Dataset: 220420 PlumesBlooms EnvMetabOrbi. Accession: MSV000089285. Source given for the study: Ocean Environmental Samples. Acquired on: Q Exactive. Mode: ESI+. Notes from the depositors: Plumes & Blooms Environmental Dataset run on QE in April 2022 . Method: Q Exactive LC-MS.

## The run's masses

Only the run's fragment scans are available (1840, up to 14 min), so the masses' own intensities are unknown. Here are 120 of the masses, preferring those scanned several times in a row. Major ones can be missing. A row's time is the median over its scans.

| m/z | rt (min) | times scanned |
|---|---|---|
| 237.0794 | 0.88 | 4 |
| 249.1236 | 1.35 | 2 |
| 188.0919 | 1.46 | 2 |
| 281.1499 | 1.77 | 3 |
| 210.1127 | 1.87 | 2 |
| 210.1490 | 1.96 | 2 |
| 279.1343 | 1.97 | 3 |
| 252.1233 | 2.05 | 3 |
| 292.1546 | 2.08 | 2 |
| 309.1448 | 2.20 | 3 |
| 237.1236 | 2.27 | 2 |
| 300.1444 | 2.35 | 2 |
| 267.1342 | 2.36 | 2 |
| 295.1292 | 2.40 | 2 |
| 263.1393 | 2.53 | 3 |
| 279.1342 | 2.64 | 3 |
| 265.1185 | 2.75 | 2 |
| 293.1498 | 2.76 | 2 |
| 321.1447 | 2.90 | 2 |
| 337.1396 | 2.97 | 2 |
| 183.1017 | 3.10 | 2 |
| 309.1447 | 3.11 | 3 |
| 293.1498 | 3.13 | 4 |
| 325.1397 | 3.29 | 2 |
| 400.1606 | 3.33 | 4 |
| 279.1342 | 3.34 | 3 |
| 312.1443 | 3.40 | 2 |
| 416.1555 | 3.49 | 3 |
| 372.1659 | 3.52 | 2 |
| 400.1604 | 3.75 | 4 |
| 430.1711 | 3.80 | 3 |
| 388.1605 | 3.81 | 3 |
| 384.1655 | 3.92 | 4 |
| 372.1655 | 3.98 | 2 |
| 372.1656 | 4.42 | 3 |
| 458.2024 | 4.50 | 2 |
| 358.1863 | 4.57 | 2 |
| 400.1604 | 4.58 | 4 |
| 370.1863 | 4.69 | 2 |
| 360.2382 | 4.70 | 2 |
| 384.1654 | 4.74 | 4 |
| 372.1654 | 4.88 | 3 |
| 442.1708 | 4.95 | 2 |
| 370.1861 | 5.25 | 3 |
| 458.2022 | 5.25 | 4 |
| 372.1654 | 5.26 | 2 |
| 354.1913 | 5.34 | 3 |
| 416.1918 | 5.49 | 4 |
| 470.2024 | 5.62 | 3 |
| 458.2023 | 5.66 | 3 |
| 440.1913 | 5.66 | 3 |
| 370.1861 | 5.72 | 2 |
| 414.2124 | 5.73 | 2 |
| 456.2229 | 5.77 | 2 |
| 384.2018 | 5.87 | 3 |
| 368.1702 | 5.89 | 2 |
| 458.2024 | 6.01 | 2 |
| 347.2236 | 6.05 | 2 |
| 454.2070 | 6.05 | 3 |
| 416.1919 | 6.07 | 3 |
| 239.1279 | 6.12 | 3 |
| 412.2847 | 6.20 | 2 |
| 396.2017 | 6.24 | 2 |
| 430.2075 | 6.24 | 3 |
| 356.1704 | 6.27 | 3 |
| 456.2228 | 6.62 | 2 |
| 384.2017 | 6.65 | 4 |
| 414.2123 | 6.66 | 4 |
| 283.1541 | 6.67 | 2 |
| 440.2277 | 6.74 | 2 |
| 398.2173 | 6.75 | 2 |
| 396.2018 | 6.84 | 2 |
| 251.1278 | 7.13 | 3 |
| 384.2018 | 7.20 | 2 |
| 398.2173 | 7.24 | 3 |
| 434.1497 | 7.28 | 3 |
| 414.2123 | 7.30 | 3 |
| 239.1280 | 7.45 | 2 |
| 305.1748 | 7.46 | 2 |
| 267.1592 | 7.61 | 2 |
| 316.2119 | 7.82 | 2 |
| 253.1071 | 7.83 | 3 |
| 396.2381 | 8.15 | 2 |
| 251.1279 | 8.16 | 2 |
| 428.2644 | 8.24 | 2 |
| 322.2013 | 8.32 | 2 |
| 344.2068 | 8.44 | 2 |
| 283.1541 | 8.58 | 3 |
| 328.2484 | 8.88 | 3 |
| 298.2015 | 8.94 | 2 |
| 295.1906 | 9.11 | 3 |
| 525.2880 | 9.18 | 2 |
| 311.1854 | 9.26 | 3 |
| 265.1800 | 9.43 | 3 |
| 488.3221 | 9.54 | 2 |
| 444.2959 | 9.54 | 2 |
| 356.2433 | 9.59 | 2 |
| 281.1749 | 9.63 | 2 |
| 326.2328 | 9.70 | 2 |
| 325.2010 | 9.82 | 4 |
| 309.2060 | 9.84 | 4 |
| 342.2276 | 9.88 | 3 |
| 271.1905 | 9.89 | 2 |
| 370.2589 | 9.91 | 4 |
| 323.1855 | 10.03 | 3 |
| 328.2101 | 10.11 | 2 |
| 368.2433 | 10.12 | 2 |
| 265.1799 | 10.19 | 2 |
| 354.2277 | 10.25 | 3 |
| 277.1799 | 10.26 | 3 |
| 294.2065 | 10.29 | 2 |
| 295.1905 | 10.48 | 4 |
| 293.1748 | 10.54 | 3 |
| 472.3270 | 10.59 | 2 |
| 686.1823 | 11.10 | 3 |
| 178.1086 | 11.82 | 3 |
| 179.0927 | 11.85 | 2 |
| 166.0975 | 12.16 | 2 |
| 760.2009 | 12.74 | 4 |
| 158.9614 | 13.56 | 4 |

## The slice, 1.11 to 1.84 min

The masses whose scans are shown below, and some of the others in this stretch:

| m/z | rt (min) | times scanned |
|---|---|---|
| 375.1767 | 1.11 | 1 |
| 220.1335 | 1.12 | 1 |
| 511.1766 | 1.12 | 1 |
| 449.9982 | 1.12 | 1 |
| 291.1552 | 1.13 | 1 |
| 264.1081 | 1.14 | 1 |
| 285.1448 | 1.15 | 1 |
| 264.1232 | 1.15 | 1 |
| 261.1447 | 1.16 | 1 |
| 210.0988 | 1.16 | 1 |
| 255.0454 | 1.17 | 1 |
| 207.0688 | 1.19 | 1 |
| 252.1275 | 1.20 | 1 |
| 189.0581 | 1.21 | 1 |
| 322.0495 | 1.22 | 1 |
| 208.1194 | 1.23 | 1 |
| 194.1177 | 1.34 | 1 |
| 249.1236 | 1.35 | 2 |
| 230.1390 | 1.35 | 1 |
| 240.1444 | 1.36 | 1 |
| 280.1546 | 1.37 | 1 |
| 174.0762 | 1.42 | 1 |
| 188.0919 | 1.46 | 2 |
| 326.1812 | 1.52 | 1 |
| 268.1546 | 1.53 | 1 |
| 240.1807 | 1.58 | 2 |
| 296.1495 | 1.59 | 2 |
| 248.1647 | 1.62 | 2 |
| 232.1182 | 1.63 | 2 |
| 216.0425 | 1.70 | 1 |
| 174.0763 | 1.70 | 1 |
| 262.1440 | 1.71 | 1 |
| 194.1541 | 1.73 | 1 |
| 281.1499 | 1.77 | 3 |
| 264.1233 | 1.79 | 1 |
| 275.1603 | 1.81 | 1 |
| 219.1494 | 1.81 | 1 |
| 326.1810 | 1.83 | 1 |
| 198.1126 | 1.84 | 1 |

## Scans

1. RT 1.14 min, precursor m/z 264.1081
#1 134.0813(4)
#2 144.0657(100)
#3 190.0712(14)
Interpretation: C10H18NO7+; most likely C10H17NO7 as [M+H]+. No structure assigned.
Possible structures for C10H17NO7 [M+H]+ (probability):
  CC(O)C(NC(CCCC(=O)O)C(=O)O)C(=O)O (10%)
  2-acetamido-5-(2,3-dihydroxypropoxy)-5-oxopentanoic acid, CC(=O)NC(CCC(=O)OCC(O)CO)C(=O)O (8%)
  not listed (82%)

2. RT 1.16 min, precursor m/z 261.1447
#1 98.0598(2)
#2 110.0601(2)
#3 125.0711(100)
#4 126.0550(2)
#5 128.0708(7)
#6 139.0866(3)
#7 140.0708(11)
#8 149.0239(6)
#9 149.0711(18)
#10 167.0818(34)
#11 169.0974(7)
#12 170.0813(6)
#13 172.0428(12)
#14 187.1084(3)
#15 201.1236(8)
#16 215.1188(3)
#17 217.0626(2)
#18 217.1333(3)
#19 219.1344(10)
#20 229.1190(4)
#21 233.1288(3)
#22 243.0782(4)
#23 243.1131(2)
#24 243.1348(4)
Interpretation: C11H21N2O5+; most likely C11H20N2O5 as [M+H]+. No structure assigned.

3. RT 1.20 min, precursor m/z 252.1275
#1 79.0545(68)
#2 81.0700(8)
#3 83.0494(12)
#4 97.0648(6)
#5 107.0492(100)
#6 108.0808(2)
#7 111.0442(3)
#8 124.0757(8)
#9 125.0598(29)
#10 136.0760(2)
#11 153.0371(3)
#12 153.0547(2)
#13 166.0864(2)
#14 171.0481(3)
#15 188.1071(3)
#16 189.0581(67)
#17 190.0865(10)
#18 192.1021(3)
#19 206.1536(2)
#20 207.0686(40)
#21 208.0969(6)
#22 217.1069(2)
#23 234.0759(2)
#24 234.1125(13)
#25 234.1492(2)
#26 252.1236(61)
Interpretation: Losses from the precursor: C2H7N to 207.0686. Small ions: 81.0700 C6H9+, 79.0545 C6H7+. No formula scored well. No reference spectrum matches.

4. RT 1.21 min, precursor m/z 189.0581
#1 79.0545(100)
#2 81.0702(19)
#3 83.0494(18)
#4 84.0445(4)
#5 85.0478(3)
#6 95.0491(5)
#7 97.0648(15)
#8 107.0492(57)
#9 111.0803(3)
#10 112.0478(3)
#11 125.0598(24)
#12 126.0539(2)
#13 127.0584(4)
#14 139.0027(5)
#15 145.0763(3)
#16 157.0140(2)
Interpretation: Composition C8H13O3S+; not identified further.

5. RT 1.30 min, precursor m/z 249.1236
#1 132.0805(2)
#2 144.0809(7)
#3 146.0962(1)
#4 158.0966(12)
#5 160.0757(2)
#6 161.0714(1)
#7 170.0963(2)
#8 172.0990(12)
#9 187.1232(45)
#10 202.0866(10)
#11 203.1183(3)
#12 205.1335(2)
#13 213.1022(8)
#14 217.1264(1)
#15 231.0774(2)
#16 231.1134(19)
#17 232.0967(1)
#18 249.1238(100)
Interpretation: Assigned product ions: 231.1134 C13H15N2O2+, 187.1232 C12H15N2+. C13H17N2O3+; most likely C13H16N2O3 as [M+H]+. No structure assigned.

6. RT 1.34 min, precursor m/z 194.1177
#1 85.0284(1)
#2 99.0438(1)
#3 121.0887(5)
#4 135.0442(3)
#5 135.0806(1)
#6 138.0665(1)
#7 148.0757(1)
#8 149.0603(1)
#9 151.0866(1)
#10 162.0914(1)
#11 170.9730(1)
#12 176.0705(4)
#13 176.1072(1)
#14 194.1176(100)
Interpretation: Fragments: 176.1072 C11H14NO+, 162.0914 C10H12NO+, 148.0757 C9H10NO+, 135.0806 C9H11O+, 135.0442 C8H7O2+, 85.0284 C4H5O2+. Composition C11H16NO2+; not identified further.

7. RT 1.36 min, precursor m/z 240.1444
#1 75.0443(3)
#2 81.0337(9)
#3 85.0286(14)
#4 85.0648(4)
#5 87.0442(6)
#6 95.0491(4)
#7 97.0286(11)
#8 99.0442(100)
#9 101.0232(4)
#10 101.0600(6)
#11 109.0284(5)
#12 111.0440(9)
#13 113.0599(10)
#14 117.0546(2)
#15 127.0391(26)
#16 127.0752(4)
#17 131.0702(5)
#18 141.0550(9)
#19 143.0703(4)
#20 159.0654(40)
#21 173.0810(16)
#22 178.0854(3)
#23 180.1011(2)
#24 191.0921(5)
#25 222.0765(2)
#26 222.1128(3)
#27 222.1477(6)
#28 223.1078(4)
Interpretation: C9H22NO6+; most likely C9H18O6 as [M+NH4]+. No structure assigned.

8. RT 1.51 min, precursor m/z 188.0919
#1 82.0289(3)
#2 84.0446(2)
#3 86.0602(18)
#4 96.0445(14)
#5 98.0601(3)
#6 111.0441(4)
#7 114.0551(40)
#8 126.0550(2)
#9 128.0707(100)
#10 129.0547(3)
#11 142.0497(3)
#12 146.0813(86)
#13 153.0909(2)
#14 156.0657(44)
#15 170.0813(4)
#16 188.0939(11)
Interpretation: Composition C8H14NO4+; not identified further.

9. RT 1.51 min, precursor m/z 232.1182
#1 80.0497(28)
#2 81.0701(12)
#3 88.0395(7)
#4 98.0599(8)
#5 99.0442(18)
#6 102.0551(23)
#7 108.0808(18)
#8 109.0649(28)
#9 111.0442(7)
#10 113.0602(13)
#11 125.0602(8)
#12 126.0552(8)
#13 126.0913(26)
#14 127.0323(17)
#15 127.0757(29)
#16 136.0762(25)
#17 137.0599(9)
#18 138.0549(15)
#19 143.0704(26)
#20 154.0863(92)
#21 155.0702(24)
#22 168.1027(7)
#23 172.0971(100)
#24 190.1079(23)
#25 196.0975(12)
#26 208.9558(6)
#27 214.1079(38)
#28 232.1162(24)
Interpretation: C10H18NO5+; most likely C10H17NO5 as [M+H]+. No structure assigned.

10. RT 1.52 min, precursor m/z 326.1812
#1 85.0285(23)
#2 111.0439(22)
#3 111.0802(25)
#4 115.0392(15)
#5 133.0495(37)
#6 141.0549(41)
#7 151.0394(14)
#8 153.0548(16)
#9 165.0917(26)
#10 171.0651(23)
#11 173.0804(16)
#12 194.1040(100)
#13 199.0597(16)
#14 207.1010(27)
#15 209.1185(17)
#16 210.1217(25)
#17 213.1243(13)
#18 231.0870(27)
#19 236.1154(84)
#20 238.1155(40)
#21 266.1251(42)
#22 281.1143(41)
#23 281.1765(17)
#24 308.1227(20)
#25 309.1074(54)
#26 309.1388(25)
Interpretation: Small ions: 133.0495 C5H9O4+, 115.0392 C5H7O3+, 111.0802 C7H11O+, 111.0439 C6H7O2+, 85.0285 C4H5O2+. No formula scored well. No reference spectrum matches.

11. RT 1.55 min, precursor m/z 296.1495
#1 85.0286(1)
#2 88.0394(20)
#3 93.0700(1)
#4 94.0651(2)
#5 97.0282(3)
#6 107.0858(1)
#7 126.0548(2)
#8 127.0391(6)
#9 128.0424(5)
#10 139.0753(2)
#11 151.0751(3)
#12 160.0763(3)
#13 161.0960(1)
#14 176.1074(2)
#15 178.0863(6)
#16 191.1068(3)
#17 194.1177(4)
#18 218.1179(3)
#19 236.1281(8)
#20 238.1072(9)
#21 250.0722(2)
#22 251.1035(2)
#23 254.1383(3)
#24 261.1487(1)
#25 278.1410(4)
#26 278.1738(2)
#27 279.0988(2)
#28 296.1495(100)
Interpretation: Peaks explained: 238.1072 C12H16NO4+, 236.1281 C13H18NO3+, 127.0391 C6H7O3+, 88.0394 C3H6NO2+. Composition C15H22NO5+; not identified further.

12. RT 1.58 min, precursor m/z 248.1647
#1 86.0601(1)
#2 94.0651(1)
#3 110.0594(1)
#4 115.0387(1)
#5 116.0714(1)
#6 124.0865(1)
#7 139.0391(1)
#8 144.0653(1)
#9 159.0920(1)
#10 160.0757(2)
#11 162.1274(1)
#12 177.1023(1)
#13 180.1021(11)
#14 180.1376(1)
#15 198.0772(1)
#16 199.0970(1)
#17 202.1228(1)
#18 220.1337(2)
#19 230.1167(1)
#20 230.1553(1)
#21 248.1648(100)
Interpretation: Peaks explained: 220.1337 C13H18NO2+, 180.1376 C11H18NO+, 180.1021 C10H14NO2+, 160.0757 C10H10NO+. Composition C15H22NO2+; not identified further.

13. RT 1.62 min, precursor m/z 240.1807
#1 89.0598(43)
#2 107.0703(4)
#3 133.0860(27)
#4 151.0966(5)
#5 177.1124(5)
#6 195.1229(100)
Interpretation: Losses from the precursor: C2H7N to 195.1229. [M+NH4]+ of C10H22O5, probably 3,6,9,12-Tetraoxatetradecan-1-ol, CCOCCOCCOCCOCCO.
Possible structures for C10H22O5 [M+NH4]+ (probability):
  3,6,9,12-Tetraoxatetradecan-1-ol, CCOCCOCCOCCOCCO (73%)
  not listed (27%)

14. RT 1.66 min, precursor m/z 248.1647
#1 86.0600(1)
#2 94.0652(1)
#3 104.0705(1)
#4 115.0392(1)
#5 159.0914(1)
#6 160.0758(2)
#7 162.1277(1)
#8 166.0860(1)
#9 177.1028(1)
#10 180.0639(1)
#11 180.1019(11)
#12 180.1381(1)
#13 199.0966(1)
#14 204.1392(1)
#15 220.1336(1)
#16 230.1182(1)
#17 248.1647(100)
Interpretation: Assigned ions: 180.1381 C11H18NO+, 180.1019 C10H14NO2+, 160.0758 C10H10NO+, 94.0652 C6H8N+. Composition C15H22NO2+; not identified further.

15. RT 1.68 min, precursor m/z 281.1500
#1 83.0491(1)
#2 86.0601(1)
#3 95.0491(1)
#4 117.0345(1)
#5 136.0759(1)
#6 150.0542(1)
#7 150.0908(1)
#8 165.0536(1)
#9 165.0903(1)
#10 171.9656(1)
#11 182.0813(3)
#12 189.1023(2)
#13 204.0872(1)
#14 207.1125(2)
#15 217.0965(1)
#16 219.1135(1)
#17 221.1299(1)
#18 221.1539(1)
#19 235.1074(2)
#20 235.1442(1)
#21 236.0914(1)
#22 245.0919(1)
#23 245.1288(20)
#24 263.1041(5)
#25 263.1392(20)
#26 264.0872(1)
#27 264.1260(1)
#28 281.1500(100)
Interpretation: Peaks explained: 263.1392 C14H19N2O3+, 245.1288 C14H17N2O2+, 207.1125 C11H15N2O2+, 182.0813 C9H12NO3+. Composition C14H21N2O4+; not identified further.
Possible structures for C14H20N2O4 [M+H]+ (probability):
  NCCCC(NC(Cc1ccccc1)C(=O)O)C(=O)O (16%)
  2,5-bis(propylamino)terephthalic acid, CCCNc1cc(C(=O)O)c(NCCC)cc1C(=O)O (9%)
  not listed (75%)

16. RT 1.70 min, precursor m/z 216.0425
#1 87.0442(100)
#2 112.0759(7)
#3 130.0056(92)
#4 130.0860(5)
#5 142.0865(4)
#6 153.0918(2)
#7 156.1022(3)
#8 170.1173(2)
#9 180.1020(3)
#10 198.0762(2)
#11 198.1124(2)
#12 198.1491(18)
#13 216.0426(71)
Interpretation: Tentative composition C9H11ClNO3+.

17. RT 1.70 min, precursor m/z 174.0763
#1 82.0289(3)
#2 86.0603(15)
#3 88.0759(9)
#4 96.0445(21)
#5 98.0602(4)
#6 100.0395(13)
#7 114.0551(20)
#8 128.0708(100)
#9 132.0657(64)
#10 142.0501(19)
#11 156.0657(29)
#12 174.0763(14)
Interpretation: C7H12NO4+; most likely C7H11NO4 as [M+H]+. No structure assigned.

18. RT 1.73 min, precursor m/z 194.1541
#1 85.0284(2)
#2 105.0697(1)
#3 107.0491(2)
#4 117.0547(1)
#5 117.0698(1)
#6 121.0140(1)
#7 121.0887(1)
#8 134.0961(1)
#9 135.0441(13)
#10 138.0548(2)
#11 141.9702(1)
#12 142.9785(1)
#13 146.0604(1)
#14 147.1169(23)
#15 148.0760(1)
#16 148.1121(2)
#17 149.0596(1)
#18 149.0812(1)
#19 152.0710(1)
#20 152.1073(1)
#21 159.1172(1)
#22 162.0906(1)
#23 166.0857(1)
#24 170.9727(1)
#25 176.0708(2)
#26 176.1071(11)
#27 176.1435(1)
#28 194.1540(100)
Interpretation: Losses from the precursor: C2H6O to 148.1121. Peaks explained: 148.1121 C10H14N+, 147.1169 C11H15+, 107.0491 C7H7O+, 105.0697 C8H9+. C12H20NO+; most likely C12H19NO as [M+H]+. No structure assigned.

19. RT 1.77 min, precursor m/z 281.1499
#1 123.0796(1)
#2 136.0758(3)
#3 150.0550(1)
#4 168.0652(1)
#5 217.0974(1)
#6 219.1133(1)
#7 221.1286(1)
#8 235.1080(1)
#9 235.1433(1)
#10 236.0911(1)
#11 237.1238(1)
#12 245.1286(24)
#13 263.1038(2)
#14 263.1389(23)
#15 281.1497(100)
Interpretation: Composition C14H21N2O4+; not identified further.

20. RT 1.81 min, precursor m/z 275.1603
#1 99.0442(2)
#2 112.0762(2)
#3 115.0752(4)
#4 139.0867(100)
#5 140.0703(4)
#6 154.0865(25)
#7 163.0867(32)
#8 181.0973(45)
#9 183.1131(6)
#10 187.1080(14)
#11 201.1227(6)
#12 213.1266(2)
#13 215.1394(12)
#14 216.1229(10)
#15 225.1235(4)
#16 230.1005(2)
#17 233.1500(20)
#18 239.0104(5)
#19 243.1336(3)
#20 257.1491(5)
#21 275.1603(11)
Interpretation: Assigned product ions: 233.1500 C10H21N2O4+, 187.1080 C8H15N2O3+, 181.0973 C9H13N2O2+, 163.0867 C9H11N2O+, 154.0865 C8H12NO2+, 139.0867 C7H11N2O+. Composition C12H23N2O5+; not identified further.

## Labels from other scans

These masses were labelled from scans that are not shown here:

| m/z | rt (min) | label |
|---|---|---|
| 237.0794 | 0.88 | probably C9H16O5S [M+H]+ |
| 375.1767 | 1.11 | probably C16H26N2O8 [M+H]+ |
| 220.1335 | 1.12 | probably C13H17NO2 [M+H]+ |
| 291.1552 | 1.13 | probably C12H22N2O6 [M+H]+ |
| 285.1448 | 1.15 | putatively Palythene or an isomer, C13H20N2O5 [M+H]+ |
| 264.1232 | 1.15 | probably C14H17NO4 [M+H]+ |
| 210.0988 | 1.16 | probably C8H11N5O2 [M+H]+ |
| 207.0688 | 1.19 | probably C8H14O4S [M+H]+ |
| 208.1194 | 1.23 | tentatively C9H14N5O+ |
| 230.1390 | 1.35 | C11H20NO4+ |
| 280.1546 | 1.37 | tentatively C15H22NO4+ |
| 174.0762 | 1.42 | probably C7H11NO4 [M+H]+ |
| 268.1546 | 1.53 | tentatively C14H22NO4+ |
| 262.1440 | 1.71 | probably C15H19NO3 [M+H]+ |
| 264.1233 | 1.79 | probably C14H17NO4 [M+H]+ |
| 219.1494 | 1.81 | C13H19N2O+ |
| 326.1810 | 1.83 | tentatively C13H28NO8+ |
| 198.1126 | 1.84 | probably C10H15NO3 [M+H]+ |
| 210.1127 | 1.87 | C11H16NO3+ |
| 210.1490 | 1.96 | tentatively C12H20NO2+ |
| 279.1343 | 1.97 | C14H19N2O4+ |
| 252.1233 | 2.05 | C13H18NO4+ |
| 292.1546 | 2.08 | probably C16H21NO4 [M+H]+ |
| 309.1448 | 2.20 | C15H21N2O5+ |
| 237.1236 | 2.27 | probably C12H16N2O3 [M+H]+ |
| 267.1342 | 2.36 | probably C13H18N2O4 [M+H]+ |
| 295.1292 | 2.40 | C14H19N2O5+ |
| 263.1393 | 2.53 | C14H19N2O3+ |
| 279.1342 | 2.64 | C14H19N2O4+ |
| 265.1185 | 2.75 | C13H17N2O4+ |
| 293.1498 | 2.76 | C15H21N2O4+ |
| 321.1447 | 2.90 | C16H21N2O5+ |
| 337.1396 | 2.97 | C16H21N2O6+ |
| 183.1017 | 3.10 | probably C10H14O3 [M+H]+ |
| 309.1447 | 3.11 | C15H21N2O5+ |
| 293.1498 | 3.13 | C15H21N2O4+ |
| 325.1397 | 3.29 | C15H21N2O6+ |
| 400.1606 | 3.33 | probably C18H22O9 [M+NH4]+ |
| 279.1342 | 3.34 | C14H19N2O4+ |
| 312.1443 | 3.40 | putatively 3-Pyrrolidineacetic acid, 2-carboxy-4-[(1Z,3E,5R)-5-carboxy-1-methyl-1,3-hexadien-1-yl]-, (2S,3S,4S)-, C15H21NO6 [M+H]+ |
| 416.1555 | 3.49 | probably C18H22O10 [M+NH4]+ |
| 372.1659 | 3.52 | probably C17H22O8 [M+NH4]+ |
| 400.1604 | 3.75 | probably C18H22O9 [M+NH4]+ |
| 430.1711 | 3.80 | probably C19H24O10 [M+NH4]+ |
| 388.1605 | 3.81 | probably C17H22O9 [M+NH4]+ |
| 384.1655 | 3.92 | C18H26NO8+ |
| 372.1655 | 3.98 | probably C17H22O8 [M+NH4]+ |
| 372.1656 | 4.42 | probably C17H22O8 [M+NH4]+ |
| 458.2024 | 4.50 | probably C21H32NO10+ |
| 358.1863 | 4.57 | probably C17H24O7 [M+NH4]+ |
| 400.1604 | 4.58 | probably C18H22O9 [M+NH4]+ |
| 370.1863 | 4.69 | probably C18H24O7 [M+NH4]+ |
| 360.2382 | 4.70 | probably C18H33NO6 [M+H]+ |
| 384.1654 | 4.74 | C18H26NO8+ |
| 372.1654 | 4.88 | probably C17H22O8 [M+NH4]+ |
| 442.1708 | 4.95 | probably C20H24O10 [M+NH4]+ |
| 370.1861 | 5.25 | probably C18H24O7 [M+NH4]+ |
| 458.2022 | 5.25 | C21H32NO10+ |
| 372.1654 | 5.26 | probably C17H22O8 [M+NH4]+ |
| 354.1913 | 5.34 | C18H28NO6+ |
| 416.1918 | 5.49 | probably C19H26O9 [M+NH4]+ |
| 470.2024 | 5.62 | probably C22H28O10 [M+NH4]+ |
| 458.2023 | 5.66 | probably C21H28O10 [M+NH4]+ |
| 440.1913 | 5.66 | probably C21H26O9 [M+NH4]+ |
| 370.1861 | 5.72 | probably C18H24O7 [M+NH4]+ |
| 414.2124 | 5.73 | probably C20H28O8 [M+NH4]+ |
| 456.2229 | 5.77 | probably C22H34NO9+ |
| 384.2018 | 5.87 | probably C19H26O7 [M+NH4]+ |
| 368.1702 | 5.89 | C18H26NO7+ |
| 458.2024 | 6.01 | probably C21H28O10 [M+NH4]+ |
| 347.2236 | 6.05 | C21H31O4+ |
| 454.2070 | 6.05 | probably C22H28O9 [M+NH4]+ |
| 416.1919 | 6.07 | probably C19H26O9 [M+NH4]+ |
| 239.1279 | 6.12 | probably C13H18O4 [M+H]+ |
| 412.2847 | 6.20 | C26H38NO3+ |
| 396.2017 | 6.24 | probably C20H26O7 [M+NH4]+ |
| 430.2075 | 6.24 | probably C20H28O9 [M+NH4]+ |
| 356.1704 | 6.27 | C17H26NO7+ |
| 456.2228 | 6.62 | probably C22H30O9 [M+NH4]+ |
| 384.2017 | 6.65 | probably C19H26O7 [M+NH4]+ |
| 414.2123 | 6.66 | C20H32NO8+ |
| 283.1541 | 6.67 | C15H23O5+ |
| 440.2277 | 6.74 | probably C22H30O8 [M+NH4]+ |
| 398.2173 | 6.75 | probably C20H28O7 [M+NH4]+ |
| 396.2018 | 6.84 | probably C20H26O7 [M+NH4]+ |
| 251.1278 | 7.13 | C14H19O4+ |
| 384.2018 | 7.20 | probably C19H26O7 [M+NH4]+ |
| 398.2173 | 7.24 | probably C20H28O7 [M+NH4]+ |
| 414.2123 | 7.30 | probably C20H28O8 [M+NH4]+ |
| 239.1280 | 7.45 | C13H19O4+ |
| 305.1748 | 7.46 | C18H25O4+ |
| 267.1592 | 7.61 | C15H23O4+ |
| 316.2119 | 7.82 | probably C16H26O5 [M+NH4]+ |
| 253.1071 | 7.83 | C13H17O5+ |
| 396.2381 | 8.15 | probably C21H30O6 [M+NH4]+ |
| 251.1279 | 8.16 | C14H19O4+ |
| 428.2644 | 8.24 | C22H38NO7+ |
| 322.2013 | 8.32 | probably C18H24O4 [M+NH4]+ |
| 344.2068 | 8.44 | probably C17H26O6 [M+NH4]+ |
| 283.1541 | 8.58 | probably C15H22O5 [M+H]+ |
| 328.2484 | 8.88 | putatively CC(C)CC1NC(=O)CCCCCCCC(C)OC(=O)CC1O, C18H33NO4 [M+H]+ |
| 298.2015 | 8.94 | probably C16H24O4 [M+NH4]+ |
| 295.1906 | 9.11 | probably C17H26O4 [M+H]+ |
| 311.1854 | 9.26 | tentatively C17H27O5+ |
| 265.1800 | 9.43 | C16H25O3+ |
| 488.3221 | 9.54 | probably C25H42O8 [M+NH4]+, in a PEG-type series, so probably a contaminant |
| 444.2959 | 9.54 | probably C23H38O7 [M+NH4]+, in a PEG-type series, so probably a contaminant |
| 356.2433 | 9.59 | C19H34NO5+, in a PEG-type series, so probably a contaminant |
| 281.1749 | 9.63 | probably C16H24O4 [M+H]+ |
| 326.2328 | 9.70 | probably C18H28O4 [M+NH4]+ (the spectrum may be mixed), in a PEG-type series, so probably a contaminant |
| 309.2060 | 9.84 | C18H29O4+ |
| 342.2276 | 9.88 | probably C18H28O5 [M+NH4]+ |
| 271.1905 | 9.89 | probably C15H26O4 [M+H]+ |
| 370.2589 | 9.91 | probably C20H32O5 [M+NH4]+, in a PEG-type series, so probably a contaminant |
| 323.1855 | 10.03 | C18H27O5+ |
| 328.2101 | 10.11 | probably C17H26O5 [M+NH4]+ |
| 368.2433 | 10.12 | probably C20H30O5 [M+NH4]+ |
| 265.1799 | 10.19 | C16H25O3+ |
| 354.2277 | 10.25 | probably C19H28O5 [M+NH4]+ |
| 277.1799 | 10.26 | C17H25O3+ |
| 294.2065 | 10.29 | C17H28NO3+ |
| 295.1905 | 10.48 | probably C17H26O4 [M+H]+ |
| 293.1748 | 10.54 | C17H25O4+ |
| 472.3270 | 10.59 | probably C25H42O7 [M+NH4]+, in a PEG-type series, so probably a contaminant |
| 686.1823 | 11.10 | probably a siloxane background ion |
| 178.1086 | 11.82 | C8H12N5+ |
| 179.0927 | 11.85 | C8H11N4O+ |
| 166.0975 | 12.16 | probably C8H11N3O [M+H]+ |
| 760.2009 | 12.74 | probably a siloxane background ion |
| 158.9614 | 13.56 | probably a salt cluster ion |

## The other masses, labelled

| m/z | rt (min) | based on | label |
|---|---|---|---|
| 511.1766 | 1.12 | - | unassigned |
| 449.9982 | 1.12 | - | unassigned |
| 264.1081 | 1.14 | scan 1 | probably C10H17NO7 [M+H]+ |
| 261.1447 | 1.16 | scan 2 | probably C11H20N2O5 [M+H]+ |
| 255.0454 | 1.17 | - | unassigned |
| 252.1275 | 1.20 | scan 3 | unassigned |
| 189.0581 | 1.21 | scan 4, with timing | probably [M+H-H2O]+ of the molecule that gives 207.0688 (C8H14O4S) |
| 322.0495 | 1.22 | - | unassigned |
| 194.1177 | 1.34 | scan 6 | C11H16NO2+ |
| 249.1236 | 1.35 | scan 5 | probably C13H16N2O3 [M+H]+ |
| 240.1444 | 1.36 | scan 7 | probably C9H18O6 [M+NH4]+ |
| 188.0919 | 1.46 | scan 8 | C8H14NO4+ |
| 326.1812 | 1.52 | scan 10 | unassigned |
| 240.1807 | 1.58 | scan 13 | likely 3,6,9,12-Tetraoxatetradecan-1-ol, C10H22O5 [M+NH4]+, usually a lab contaminant |
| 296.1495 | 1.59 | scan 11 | C15H22NO5+ |
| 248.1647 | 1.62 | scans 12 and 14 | C15H22NO2+ |
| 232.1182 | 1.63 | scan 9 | probably C10H17NO5 [M+H]+ |
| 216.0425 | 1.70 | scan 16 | tentatively C9H11ClNO3+ |
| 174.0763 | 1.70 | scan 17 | probably C7H11NO4 [M+H]+ |
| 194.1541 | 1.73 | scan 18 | probably C12H19NO [M+H]+ |
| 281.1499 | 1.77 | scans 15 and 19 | C14H21N2O4+ |
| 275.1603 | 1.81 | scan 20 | C12H23N2O5+ |
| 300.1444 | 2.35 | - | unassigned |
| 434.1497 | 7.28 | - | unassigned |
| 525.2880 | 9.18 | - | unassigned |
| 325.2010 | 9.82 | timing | probably [M+H]+ of the molecule that gives 342.2276 (C18H28O5) |

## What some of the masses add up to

- At 1.19 min, 2 masses probably come from one molecule, C8H14O4S: 207.0688 [M+H]+ and 189.0581 [M+H-H2O]+.
- At 9.88 min, 2 masses probably come from one molecule, C18H28O5: 342.2276 [M+NH4]+ and 325.2010 [M+H]+.